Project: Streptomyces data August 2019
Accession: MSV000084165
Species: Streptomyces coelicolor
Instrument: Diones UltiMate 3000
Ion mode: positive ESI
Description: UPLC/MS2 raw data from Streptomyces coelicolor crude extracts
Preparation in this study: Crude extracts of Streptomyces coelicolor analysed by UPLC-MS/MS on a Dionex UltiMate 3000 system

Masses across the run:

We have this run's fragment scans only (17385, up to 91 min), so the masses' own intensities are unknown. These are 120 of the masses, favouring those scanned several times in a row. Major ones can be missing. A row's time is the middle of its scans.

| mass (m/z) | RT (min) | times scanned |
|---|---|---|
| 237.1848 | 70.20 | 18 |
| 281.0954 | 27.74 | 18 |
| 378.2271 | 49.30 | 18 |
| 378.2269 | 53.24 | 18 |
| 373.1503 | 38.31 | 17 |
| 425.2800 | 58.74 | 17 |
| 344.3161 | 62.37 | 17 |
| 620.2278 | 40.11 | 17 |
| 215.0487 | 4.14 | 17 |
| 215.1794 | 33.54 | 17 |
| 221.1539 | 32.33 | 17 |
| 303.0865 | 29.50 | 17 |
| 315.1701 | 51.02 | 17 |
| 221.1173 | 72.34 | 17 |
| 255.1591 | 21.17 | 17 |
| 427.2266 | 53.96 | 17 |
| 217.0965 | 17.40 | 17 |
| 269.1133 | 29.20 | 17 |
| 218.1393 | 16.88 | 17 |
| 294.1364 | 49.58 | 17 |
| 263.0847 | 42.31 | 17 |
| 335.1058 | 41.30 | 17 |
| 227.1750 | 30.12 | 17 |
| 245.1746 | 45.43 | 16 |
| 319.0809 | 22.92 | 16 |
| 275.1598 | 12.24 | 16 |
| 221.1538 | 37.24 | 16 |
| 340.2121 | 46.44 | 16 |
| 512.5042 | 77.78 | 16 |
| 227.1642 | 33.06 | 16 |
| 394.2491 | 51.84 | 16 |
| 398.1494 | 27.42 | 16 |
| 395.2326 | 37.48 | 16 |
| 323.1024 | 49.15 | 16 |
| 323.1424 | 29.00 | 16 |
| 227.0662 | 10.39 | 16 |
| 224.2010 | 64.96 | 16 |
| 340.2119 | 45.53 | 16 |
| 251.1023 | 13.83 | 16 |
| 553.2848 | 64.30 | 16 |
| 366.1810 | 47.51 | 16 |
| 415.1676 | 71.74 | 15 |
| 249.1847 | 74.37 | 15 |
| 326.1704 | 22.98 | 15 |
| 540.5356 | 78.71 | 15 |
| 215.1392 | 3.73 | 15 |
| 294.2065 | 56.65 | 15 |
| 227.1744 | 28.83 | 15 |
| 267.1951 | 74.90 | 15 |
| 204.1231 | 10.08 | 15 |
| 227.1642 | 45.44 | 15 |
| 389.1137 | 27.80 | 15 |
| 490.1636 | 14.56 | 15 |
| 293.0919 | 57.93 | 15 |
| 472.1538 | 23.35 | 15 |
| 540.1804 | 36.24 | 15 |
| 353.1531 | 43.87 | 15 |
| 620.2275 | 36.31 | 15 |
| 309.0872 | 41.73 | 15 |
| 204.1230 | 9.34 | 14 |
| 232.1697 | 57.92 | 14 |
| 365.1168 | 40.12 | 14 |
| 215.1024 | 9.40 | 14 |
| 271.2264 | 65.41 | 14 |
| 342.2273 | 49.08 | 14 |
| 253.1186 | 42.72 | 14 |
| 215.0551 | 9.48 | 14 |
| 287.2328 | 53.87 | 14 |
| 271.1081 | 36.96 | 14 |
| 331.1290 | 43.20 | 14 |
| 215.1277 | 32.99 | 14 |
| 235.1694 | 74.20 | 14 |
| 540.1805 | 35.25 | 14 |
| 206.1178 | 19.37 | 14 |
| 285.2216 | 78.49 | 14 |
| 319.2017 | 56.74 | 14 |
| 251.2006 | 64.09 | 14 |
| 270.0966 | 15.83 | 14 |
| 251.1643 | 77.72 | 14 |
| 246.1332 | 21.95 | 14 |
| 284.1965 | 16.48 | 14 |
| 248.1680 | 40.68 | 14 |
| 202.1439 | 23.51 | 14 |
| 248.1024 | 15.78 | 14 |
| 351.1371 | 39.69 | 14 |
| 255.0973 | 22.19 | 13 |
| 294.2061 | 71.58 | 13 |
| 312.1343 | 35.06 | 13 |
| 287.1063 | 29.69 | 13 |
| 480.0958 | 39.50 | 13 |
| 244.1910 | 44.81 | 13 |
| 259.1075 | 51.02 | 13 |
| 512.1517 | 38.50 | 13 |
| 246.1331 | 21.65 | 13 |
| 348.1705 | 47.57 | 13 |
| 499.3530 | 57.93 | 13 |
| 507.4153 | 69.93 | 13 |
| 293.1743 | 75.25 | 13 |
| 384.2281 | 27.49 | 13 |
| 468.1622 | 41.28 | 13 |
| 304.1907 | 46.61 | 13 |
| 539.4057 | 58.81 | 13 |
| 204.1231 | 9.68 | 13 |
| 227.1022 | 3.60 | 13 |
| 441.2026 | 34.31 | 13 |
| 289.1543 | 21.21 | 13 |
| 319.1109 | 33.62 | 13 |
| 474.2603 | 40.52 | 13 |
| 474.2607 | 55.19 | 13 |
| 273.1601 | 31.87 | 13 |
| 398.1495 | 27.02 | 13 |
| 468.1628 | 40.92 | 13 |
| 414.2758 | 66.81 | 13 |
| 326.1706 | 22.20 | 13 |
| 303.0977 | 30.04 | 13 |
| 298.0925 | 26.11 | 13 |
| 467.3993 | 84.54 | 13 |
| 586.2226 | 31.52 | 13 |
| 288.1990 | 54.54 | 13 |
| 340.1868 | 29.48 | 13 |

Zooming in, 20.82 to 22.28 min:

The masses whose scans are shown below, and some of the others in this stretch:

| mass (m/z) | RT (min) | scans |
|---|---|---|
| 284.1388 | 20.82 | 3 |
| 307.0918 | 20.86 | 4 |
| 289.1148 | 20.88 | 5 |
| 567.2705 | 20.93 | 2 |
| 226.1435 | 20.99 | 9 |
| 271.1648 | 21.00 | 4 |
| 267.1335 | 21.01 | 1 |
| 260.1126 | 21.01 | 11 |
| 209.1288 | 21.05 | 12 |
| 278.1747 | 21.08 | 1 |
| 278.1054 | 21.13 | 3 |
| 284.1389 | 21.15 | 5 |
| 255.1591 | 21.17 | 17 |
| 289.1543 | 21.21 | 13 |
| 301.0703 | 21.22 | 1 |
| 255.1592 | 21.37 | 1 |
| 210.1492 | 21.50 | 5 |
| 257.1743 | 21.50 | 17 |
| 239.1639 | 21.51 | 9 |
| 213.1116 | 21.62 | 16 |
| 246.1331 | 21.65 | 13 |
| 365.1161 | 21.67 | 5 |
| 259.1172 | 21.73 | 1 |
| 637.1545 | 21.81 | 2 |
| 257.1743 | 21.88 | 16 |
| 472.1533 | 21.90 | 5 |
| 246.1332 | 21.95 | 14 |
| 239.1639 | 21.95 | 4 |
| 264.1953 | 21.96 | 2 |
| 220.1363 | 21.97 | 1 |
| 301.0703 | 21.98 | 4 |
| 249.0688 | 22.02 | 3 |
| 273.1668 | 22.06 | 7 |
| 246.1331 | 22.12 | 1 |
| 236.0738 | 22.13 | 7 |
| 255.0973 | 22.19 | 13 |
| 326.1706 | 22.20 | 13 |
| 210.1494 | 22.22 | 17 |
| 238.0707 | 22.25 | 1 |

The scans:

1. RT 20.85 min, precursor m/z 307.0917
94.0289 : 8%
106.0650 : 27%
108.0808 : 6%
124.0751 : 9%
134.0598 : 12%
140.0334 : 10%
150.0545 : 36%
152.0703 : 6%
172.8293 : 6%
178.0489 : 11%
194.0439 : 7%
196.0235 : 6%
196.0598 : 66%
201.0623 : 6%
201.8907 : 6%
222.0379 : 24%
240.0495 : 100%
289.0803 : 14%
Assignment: Precursor loses H2O to 289.0803, C5H7NO3 to 178.0489. Ranked ion formulas (unconfirmed): C14H15N2O6+ 0.74. If right, neutral C14H14N2O6, [M+H]+. If C14H15N2O6+: fragment formulas: 289.0803 C14H13N2O5+, 240.0495 C10H10NO6+, 222.0379 C10H8NO5+, 196.0598 C9H10NO4+, 196.0235 C8H6NO5+, 194.0439 C9H8NO4+, 178.0489 C9H8NO3+, 152.0703 C8H10NO2+, 150.0545 C8H8NO2+, 140.0334 C6H6NO3+, 134.0598 C8H8NO+, 124.0751 C7H10NO+, 108.0808 C7H10N+, 106.0650 C7H8N+, 94.0289 C5H4NO+. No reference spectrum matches.

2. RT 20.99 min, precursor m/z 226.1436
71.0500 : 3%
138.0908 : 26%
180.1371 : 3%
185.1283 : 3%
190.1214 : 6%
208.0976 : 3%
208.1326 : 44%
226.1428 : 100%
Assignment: Likely formula C12H19NO3 ([M+H]+, ion C12H20NO3+).
Peaks:
  m/z 226.1428 precursor
  m/z 208.1326 C12H18NO2+ (H2O lost)
  m/z 190.1214 C12H16NO+ (2 H2O lost)
  m/z 180.1371 C11H18NO+ (CH2O2 lost)
  m/z 138.0908 C8H12NO+ (C4H8O2 lost)
  m/z 71.0500 C4H7O+

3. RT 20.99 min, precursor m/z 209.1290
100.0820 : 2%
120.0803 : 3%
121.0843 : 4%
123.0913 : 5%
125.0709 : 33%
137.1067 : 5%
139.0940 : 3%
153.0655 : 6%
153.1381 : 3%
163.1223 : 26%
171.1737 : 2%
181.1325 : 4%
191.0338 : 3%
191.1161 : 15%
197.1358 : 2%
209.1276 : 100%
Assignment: Composition C11H17N2O2+; not identified further.
Peaks:
  m/z 209.1276 precursor
  m/z 191.1161 C11H15N2O+ (H2O lost)
  m/z 181.1325 C10H17N2O+ (CO lost)
  m/z 163.1223 C10H15N2+ (CH2O2 lost)
  m/z 153.1381 C9H17N2+ (C2O2 lost)
  m/z 153.0655 C7H9N2O2+ (C4H8 lost)
  m/z 137.1067 C8H13N2+ (C3H4O2 lost)
  m/z 125.0709 C6H9N2O+ (C5H8O lost)
  m/z 123.0913 C7H11N2+ (C4H6O2 lost)
  m/z 120.0803 C8H10N+ (C3H7NO2 lost)

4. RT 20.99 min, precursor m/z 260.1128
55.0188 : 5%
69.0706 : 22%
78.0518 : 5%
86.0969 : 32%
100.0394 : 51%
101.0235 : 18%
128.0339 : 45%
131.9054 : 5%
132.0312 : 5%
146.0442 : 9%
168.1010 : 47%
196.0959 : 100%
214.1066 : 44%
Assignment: Likely formula C11H17NO6 ([M+H]+, ion C11H18NO6+). Likely class: Carboxylic acids and derivatives.
Peaks:
  m/z 214.1066 C10H16NO4+ (CH2O2 lost)
  m/z 196.0959 C10H14NO3+ (CH2O2 + H2O lost)
  m/z 168.1010 C9H14NO2+ (C2H4O4 lost)
  m/z 146.0442 C5H8NO4+
  m/z 128.0339 C5H6NO3+
  m/z 101.0235 C4H5O3+
  m/z 100.0394 C4H6NO2+
  m/z 86.0969 C5H12N+
  m/z 69.0706 C5H9+
  m/z 55.0188 C3H3O+
Structure candidates for C11H17NO6 [M+H]+, most likely first:
  CCC(C)C(NC(=O)C(=O)CCC(=O)O)C(=O)O (in silico) (0.19)
  other (0.81)

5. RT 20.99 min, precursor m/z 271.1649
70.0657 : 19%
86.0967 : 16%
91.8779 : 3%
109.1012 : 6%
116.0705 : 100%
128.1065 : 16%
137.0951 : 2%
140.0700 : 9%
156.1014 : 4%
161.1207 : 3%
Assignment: Likely formula C13H22N2O4 ([M+H]+, ion C13H23N2O4+).
Peaks:
  m/z 140.0700 C7H10NO2+
  m/z 128.1065 C7H14NO+
  m/z 116.0705 C5H10NO2+
  m/z 109.1012 C8H13+
  m/z 86.0967 C5H12N+
  m/z 70.0657 C4H8N+
Structure candidates for C13H22N2O4 [M+H]+, most likely first:
  CC(=O)NC(CC(C)C)C(=O)N1CCCC1C(=O)O (0.10)
  CCC(C)C(NC(C)=O)C(=O)N1CCCC1C(=O)O (in silico) (0.07)
  other (0.83)

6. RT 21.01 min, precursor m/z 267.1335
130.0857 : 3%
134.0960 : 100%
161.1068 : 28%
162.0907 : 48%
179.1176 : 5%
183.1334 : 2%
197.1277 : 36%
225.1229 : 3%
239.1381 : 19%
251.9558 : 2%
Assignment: Likely formula C13H18N2O4 ([M+H]+, ion C13H19N2O4+).
Peaks:
  m/z 239.1381 C12H19N2O3+ (CO lost)
  m/z 197.1277 C10H17N2O2+ (C3H2O2 lost)
  m/z 179.1176 C10H15N2O+ (C3H4O3 lost)
  m/z 162.0907 C10H12NO+
  m/z 161.1068 C10H13N2+
  m/z 134.0960 C9H12N+
Structure candidates for C13H18N2O4 [M+H]+, most likely first:
  CC(=O)NC(CCCCn1cccc1C=O)C(=O)O (in silico) (0.19)
  other (0.81)

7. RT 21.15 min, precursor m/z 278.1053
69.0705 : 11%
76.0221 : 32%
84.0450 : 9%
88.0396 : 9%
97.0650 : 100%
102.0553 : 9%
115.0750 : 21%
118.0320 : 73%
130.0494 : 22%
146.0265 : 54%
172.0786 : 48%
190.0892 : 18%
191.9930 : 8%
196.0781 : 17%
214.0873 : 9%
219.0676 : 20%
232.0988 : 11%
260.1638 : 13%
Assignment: Likely formula C11H19NO5S ([M+H]+, ion C11H20NO5S+).
Peaks:
  m/z 232.0988 C10H18NO3S+ (CH2O2 lost)
  m/z 219.0676 C9H15O4S+ (C2H5NO lost)
  m/z 196.0781 C10H14NOS+
  m/z 190.0892 C8H16NO2S+ (C3H4O3 lost)
  m/z 172.0786 C8H14NOS+
  m/z 146.0265 C5H8NO2S+
  m/z 130.0494 C5H8NO3+
  m/z 118.0320 C4H8NOS+
  m/z 115.0750 C6H11O2+
  m/z 102.0553 C4H8NO2+
  m/z 97.0650 C6H9O+
  m/z 88.0396 C3H6NO2+
  m/z 84.0450 C4H6NO+
  m/z 76.0221 C2H6NS+
  m/z 69.0705 C5H9+
Structure candidates for C11H19NO5S [M+H]+, most likely first:
  6-(2-acetamido-2-carboxyethyl)sulfanylhexanoic acid, CC(=O)NC(CSCCCCCC(=O)O)C(=O)O (0.12)
  CCCC(CC(=O)O)SCC(NC(C)=O)C(=O)O (in silico) (0.12)
  other (0.76)

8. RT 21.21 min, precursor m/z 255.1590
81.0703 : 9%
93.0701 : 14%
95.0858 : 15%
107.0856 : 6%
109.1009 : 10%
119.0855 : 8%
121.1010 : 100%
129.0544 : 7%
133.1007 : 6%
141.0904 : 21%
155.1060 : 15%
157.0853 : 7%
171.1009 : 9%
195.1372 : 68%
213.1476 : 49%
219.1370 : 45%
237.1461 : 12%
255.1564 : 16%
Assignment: Composition C14H23O4+; not identified further.
Peaks:
  m/z 255.1564 precursor
  m/z 237.1461 C14H21O3+ (H2O lost)
  m/z 219.1370 C14H19O2+ (2 H2O lost)
  m/z 213.1476 C12H21O3+ (C2H2O lost)
  m/z 195.1372 C12H19O2+ (C2H4O2 lost)
  m/z 171.1009 C9H15O3+ (C5H8O lost)
  m/z 157.0853 C8H13O3+ (C6H10O lost)
  m/z 155.1060 C9H15O2+
  m/z 141.0904 C8H13O2+
  m/z 133.1007 C10H13+
  m/z 129.0544 C6H9O3+
  m/z 121.1010 C9H13+
  m/z 119.0855 C9H11+
  m/z 109.1009 C8H13+
  m/z 107.0856 C8H11+
  m/z 95.0858 C7H11+
  m/z 93.0701 C7H9+
  m/z 81.0703 C6H9+

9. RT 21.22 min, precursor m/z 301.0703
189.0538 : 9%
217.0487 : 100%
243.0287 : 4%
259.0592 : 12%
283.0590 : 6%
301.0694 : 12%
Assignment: Composition C16H13O6+; not identified further.
Peaks:
  m/z 301.0694 precursor
  m/z 283.0590 C16H11O5+ (H2O lost)
  m/z 259.0592 C14H11O5+ (C2H2O lost)
  m/z 217.0487 C12H9O4+ (C4H4O2 lost)
  m/z 189.0538 C11H9O3+

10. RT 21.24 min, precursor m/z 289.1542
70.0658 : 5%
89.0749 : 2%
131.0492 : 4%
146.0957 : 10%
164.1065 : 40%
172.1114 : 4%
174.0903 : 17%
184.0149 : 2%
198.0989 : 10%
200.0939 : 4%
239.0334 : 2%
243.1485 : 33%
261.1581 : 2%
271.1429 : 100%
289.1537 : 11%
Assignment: Likely formula C16H20N2O3 ([M+H]+, ion C16H21N2O3+).
Peaks:
  m/z 289.1537 precursor
  m/z 271.1429 C16H19N2O2+ (H2O lost)
  m/z 243.1485 C15H19N2O+ (CH2O2 lost)
  m/z 174.0903 C11H12NO+
  m/z 172.1114 C12H14N+
  m/z 164.1065 C10H14NO+
  m/z 146.0957 C10H12N+
  m/z 131.0492 C9H7O+
  m/z 70.0658 C4H8N+
Structure candidates for C16H20N2O3 [M+H]+, most likely first:
  O=C1C(Cc2ccccc2)N(CCO)C(=O)C2CCCN12 (in silico) (0.17)
  other (0.83)

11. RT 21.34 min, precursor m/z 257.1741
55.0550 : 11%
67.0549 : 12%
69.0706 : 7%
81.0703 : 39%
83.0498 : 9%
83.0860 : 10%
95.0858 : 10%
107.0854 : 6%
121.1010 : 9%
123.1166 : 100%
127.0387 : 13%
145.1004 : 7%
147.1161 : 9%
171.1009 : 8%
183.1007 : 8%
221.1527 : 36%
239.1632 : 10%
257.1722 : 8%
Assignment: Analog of 3-hydroxy-8-undecenoic acid (CCC=CCCCCC(O)CC(=O)O); mass difference +56.0262, +C3H4O. Ion C14H25O4+, neutral C14H24O4. The link is tentative.
Peaks:
  m/z 257.1722 precursor
  m/z 239.1632 C14H23O3+ (H2O lost)
  m/z 221.1527 C14H21O2+ (2 H2O lost)
  m/z 183.1007 C10H15O3+ (C4H10O lost)
  m/z 147.1161 C11H15+
  m/z 123.1166 C9H15+
  m/z 121.1010 C9H13+
  m/z 107.0854 C8H11+
  m/z 95.0858 C7H11+
  m/z 83.0860 C6H11+
  m/z 83.0498 C5H7O+
  m/z 81.0703 C6H9+
  m/z 69.0706 C5H9+
  m/z 67.0549 C5H7+
  m/z 55.0550 C4H7+

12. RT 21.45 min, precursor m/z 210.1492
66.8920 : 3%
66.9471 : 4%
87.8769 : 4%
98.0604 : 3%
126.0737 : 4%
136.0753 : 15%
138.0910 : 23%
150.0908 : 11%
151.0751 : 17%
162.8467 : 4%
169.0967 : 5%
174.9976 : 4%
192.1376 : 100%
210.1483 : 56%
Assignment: Likely formula C12H19NO2 ([M+H]+, ion C12H20NO2+).
Peaks:
  m/z 210.1483 precursor
  m/z 192.1376 C12H18NO+ (H2O lost)
  m/z 151.0751 C9H11O2+ (C3H9N lost)
  m/z 150.0908 C9H12NO+ (C3H8O lost)
  m/z 138.0910 C8H12NO+ (C4H8O lost)
  m/z 136.0753 C8H10NO+ (C4H10O lost)

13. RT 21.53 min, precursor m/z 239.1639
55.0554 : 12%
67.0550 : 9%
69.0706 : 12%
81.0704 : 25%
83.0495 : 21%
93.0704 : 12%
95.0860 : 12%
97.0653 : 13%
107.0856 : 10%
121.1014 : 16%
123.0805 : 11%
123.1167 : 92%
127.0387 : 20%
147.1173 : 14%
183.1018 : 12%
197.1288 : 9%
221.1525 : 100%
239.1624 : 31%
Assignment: Composition C14H23O3+; not identified further.
Peaks:
  m/z 239.1624 precursor
  m/z 221.1525 C14H21O2+ (H2O lost)
  m/z 183.1018 C10H15O3+ (C4H8 lost)
  m/z 147.1173 C11H15+ (C3H8O3 lost)
  m/z 127.0387 C6H7O3+
  m/z 123.1167 C9H15+
  m/z 123.0805 C8H11O+
  m/z 121.1014 C9H13+
  m/z 107.0856 C8H11+
  m/z 97.0653 C6H9O+
  m/z 95.0860 C7H11+
  m/z 93.0704 C7H9+
  m/z 83.0495 C5H7O+
  m/z 81.0704 C6H9+
  m/z 69.0706 C5H9+
  m/z 67.0550 C5H7+
  m/z 55.0554 C4H7+

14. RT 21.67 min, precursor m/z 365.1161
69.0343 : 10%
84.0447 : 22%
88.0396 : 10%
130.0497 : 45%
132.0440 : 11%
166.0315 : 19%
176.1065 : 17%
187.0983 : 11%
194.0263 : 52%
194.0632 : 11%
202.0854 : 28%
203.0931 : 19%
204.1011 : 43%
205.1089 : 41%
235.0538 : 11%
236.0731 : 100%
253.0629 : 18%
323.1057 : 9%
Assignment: Ion formula probably C17H21N2O5S+.
Peaks:
  m/z 323.1057 C15H19N2O4S+ (C2H2O lost)
  m/z 253.0629 C11H13N2O3S+
  m/z 236.0731 C12H14NO2S+
  m/z 235.0538 C11H11N2O2S+
  m/z 204.1011 C12H14NO2+
  m/z 202.0854 C12H12NO2+
  m/z 194.0632 C10H12NOS+
  m/z 194.0263 C9H8NO2S+
  m/z 176.1065 C11H14NO+
  m/z 166.0315 C8H8NOS+
  m/z 132.0440 C8H6NO+
  m/z 130.0497 C5H8NO3+
  m/z 88.0396 C3H6NO2+
  m/z 84.0447 C4H6NO+
  m/z 69.0343 C4H5O+

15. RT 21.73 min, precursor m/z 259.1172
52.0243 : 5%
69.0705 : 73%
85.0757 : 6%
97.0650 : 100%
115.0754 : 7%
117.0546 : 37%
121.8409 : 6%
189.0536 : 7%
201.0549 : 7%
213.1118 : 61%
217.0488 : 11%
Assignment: Ion formula probably C12H19O6+.
Peaks:
  m/z 213.1118 C11H17O4+ (CH2O2 lost)
  m/z 189.0536 C11H9O3+
  m/z 117.0546 C5H9O3+
  m/z 115.0754 C6H11O2+
  m/z 97.0650 C6H9O+
  m/z 69.0705 C5H9+

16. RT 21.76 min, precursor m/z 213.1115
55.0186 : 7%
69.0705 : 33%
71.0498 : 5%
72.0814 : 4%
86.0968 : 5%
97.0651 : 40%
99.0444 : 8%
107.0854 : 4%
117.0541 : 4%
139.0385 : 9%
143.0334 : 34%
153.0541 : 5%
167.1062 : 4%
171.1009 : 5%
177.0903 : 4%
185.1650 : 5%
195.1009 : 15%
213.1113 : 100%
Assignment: Level 4: C11H17O4+.
Peaks:
  m/z 213.1113 precursor
  m/z 195.1009 C11H15O3+ (H2O lost)
  m/z 177.0903 C11H13O2+ (2 H2O lost)
  m/z 171.1009 C9H15O3+ (C2H2O lost)
  m/z 167.1062 C10H15O2+ (CH2O2 lost)
  m/z 153.0541 C8H9O3+ (C3H8O lost)
  m/z 143.0334 C6H7O4+ (C5H10 lost)
  m/z 139.0385 C7H7O3+ (C4H10O lost)
  m/z 117.0541 C5H9O3+ (C6H8O lost)
  m/z 107.0854 C8H11+
  m/z 99.0444 C5H7O2+
  m/z 97.0651 C6H9O+
  m/z 71.0498 C4H7O+
  m/z 69.0705 C5H9+
  m/z 55.0186 C3H3O+

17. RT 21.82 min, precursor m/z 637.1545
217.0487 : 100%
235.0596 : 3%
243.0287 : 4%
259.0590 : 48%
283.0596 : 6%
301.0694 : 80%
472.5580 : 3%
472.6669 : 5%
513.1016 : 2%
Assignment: Ion formula probably C32H29O14+.
Peaks:
  m/z 301.0694 C16H13O6+
  m/z 283.0596 C16H11O5+
  m/z 259.0590 C14H11O5+
  m/z 243.0287 C13H7O5+
  m/z 217.0487 C12H9O4+

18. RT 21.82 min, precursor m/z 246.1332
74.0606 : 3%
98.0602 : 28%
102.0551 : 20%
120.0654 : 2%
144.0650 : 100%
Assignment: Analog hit: aminoadipic-acid-C7:0 | CCCCCCC(=O)NC(CCCC(=O)O)C(=O)O | [M+H]+ | delta -28.0313 | -C2H4. That gives C11H19NO5 ([M+H]+). The scaffold is a hypothesis.
Peaks:
  m/z 144.0650 C6H10NO3+
  m/z 98.0602 C5H8NO+

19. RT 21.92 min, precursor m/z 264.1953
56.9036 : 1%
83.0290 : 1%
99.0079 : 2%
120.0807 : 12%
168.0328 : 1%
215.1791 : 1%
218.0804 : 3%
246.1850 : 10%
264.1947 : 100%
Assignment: Likely formula C16H25NO2 ([M+H]+, ion C16H26NO2+).
Peaks:
  m/z 264.1947 precursor
  m/z 246.1850 C16H24NO+ (H2O lost)
  m/z 120.0807 C8H10N+
Structure candidates for C16H25NO2 [M+H]+, most likely first:
  N-[4-(2-hydroxyethyl)phenyl]octanamide, CCCCCCCC(=O)Nc1ccc(CCO)cc1 (0.22)
  N-(2-hydroxy-2-phenylethyl)octanamide, CCCCCCCC(=O)NCC(O)c1ccccc1 (0.03)
  other (0.75)

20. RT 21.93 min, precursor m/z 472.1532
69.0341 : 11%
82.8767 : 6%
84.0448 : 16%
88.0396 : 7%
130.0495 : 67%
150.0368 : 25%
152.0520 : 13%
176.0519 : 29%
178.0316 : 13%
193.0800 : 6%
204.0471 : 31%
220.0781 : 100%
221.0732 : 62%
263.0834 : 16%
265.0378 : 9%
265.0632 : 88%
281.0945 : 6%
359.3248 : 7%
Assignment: Low-mass fragments fit 130.0495 C5H8NO3+, 88.0396 C3H6NO2+, 84.0448 C4H6NO+. Often a marker: 84.0448 (glutamate or glutamine fragment); isomers are possible. No confident formula. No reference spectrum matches.

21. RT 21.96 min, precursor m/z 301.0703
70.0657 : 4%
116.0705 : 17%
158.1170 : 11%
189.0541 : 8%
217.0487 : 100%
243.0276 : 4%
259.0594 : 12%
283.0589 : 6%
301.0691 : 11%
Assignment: Ion formula probably C16H13O6+.
Peaks:
  m/z 301.0691 precursor
  m/z 283.0589 C16H11O5+ (H2O lost)
  m/z 259.0594 C14H11O5+ (C2H2O lost)
  m/z 217.0487 C12H9O4+ (C4H4O2 lost)
  m/z 189.0541 C11H9O3+

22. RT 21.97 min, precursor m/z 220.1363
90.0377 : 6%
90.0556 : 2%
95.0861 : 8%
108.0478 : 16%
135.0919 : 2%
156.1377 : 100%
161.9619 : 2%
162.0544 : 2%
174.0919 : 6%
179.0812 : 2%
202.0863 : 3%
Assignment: Likely formula C10H21NO2S ([M+H]+, ion C10H22NO2S+).
Peaks:
  m/z 156.1377 C9H18NO+ (CH4OS lost)
  m/z 108.0478 C3H10NOS+
  m/z 95.0861 C7H11+
  m/z 90.0377 C3H8NS+

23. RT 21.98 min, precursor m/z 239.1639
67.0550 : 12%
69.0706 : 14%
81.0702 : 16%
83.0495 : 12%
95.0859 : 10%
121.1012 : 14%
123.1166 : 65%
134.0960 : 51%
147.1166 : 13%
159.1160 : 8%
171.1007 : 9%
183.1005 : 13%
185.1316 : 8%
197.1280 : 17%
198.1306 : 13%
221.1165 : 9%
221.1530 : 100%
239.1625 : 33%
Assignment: Composition C14H23O3+; not identified further.
Peaks:
  m/z 239.1625 precursor
  m/z 221.1530 C14H21O2+ (H2O lost)
  m/z 185.1316 C14H17+ (3 H2O lost)
  m/z 183.1005 C10H15O3+ (C4H8 lost)
  m/z 171.1007 C9H15O3+ (C5H8 lost)
  m/z 159.1160 C12H15+
  m/z 147.1166 C11H15+ (C3H8O3 lost)
  m/z 123.1166 C9H15+
  m/z 121.1012 C9H13+
  m/z 95.0859 C7H11+
  m/z 83.0495 C5H7O+
  m/z 81.0702 C6H9+
  m/z 69.0706 C5H9+
  m/z 67.0550 C5H7+

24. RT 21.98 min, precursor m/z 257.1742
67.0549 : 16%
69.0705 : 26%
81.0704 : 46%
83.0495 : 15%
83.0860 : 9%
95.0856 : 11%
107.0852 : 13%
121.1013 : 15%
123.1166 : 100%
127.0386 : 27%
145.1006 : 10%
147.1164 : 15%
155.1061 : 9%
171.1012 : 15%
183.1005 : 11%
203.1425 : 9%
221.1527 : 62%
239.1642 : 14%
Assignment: Likely formula C14H24O4 ([M+H]+, ion C14H25O4+).
Peaks:
  m/z 239.1642 C14H23O3+ (H2O lost)
  m/z 221.1527 C14H21O2+ (2 H2O lost)
  m/z 203.1425 C14H19O+ (3 H2O lost)
  m/z 183.1005 C10H15O3+ (C4H10O lost)
  m/z 171.1012 C9H15O3+ (C5H10O lost)
  m/z 155.1061 C9H15O2+
  m/z 147.1164 C11H15+
  m/z 145.1006 C11H13+
  m/z 127.0386 C6H7O3+
  m/z 123.1166 C9H15+
  m/z 121.1013 C9H13+
  m/z 107.0852 C8H11+
  m/z 95.0856 C7H11+
  m/z 83.0860 C6H11+
  m/z 83.0495 C5H7O+
  m/z 81.0704 C6H9+
  m/z 69.0705 C5H9+
  m/z 67.0549 C5H7+

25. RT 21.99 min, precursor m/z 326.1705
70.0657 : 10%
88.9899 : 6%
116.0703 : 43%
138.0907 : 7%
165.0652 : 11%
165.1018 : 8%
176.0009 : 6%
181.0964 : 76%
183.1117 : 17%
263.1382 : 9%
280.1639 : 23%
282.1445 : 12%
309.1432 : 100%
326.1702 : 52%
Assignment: Likely formula C15H23N3O5 ([M+H]+, ion C15H24N3O5+).
Peaks:
  m/z 326.1702 precursor
  m/z 309.1432 C15H21N2O5+ (NH3 lost)
  m/z 282.1445 C13H20N3O4+ (C2H4O lost)
  m/z 280.1639 C14H22N3O3+ (CH2O2 lost)
  m/z 263.1382 C14H19N2O3+ (CH5NO2 lost)
  m/z 183.1117 C9H15N2O2+
  m/z 181.0964 C9H13N2O2+
  m/z 165.1018 C9H13N2O+
  m/z 165.0652 C8H9N2O2+
  m/z 138.0907 C8H12NO+
  m/z 116.0703 C5H10NO2+
  m/z 70.0657 C4H8N+

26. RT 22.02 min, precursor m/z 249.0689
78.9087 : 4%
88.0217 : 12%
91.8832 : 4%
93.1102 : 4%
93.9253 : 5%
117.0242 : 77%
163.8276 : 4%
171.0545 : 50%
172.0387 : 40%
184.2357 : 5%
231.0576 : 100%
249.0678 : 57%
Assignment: Likely formula C12H12N2O2S ([M+H]+, ion C12H13N2O2S+).
Peaks:
  m/z 249.0678 precursor
  m/z 231.0576 C12H11N2OS+ (H2O lost)
  m/z 172.0387 C10H6NO2+ (C2H7NS lost)
  m/z 171.0545 C10H7N2O+ (C2H6OS lost)
  m/z 88.0217 C3H6NS+

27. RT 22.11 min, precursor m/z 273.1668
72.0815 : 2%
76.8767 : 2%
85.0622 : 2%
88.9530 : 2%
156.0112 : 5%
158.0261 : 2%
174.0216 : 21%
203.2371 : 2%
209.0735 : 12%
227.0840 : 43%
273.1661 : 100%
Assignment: Ion formula probably C12H26NaO5+. Another ion of the same compound would help confirm this.

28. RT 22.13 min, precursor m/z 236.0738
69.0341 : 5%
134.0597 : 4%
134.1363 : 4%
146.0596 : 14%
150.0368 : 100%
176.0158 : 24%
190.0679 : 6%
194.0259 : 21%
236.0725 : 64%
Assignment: Composition C12H14NO2S+; not identified further.
Peaks:
  m/z 236.0725 precursor
  m/z 194.0259 C9H8NO2S+ (C3H6 lost)
  m/z 190.0679 C11H12NS+ (CH2O2 lost)
  m/z 176.0158 C9H6NOS+ (C3H8O lost)
  m/z 150.0368 C8H8NS+ (C4H6O2 lost)
  m/z 146.0596 C9H8NO+ (C3H6OS lost)
  m/z 69.0341 C4H5O+

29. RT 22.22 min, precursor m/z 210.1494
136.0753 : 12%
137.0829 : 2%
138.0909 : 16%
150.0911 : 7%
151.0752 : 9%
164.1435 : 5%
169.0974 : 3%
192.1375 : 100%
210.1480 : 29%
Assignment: Likely formula C12H19NO2 ([M+H]+, ion C12H20NO2+).
Peaks:
  m/z 210.1480 precursor
  m/z 192.1375 C12H18NO+ (H2O lost)
  m/z 164.1435 C11H18N+ (CH2O2 lost)
  m/z 151.0752 C9H11O2+ (C3H9N lost)
  m/z 150.0911 C9H12NO+ (C3H8O lost)
  m/z 138.0909 C8H12NO+ (C4H8O lost)
  m/z 136.0753 C8H10NO+ (C4H10O lost)

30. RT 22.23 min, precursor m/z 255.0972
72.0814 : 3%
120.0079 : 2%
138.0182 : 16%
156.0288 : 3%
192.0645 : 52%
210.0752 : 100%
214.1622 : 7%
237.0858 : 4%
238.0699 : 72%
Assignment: Composition C11H15N2O5+; not identified further.
Peaks:
  m/z 238.0699 C11H12NO5+ (NH3 lost)
  m/z 210.0752 C10H12NO4+ (CH3NO lost)
  m/z 192.0645 C10H10NO3+ (CH5NO2 lost)
  m/z 138.0182 C6H4NO3+

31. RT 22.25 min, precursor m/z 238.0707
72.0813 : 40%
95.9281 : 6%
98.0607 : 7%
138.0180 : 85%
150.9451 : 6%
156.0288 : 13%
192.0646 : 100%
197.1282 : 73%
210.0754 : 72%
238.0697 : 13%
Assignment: Ion formula probably C12H14NO2S+. The selected precursor is its M+2 isotope peak.

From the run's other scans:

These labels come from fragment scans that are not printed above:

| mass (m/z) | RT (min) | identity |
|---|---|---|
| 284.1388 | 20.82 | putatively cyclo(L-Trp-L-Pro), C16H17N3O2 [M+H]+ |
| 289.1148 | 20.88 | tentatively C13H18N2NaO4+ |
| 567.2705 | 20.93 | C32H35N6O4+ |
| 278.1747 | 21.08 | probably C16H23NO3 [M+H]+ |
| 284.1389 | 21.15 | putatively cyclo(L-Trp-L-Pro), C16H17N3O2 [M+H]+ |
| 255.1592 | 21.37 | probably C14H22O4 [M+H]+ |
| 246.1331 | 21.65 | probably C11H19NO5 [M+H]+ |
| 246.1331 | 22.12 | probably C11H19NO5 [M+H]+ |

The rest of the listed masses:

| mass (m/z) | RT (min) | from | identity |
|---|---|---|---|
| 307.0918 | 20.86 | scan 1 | unknown |
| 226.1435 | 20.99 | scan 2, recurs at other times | probably C12H19NO3 [M+H]+ (perhaps background, or a peak's tail) |
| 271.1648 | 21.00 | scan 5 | probably C13H22N2O4 [M+H]+ |
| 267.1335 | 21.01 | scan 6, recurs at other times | probably C13H18N2O4 [M+H]+ (perhaps background, or a peak's tail) |
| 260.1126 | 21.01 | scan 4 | probably C11H17NO6 [M+H]+ |
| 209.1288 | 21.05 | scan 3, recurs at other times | C11H17N2O2+ (perhaps background, or a peak's tail) |
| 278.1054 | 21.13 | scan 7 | probably C11H19NO5S [M+H]+ |
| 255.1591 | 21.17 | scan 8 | C14H23O4+ |
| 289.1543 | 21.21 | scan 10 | probably C16H20N2O3 [M+H]+ |
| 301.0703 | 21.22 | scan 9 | C16H13O6+ |
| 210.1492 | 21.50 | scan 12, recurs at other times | probably C12H19NO2 [M+H]+ (perhaps background, or a peak's tail) |
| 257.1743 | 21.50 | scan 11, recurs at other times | C14H25O4+ (perhaps background, or a peak's tail) |
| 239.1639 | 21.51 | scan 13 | C14H23O3+ |
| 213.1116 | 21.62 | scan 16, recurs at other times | C11H17O4+ (perhaps background, or a peak's tail) |
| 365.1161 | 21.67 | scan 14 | tentatively C17H21N2O5S+ |
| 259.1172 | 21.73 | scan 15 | tentatively C12H19O6+ |
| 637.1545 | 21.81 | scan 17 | tentatively C32H29O14+ |
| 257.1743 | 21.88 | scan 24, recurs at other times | probably C14H24O4 [M+H]+ (perhaps background, or a peak's tail) |
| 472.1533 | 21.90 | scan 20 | unknown |
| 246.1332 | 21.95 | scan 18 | probably C11H19NO5 [M+H]+ |
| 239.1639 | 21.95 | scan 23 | C14H23O3+ |
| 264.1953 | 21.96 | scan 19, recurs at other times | probably C16H25NO2 [M+H]+ (perhaps background, or a peak's tail) |
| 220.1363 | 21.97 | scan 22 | probably C10H21NO2S [M+H]+ |
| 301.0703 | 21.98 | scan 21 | tentatively C16H13O6+ |
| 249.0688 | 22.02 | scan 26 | probably C12H12N2O2S [M+H]+ |
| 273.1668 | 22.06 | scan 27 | tentatively C12H26NaO5+ |
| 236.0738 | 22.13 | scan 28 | C12H14NO2S+ |
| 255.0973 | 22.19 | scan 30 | C11H15N2O5+ |
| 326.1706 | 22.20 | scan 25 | probably C15H23N3O5 [M+H]+ |
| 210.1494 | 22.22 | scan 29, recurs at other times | probably C12H19NO2 [M+H]+ (perhaps background, or a peak's tail) |
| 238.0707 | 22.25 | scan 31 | perhaps an isotope peak of C12H14NO2S+ |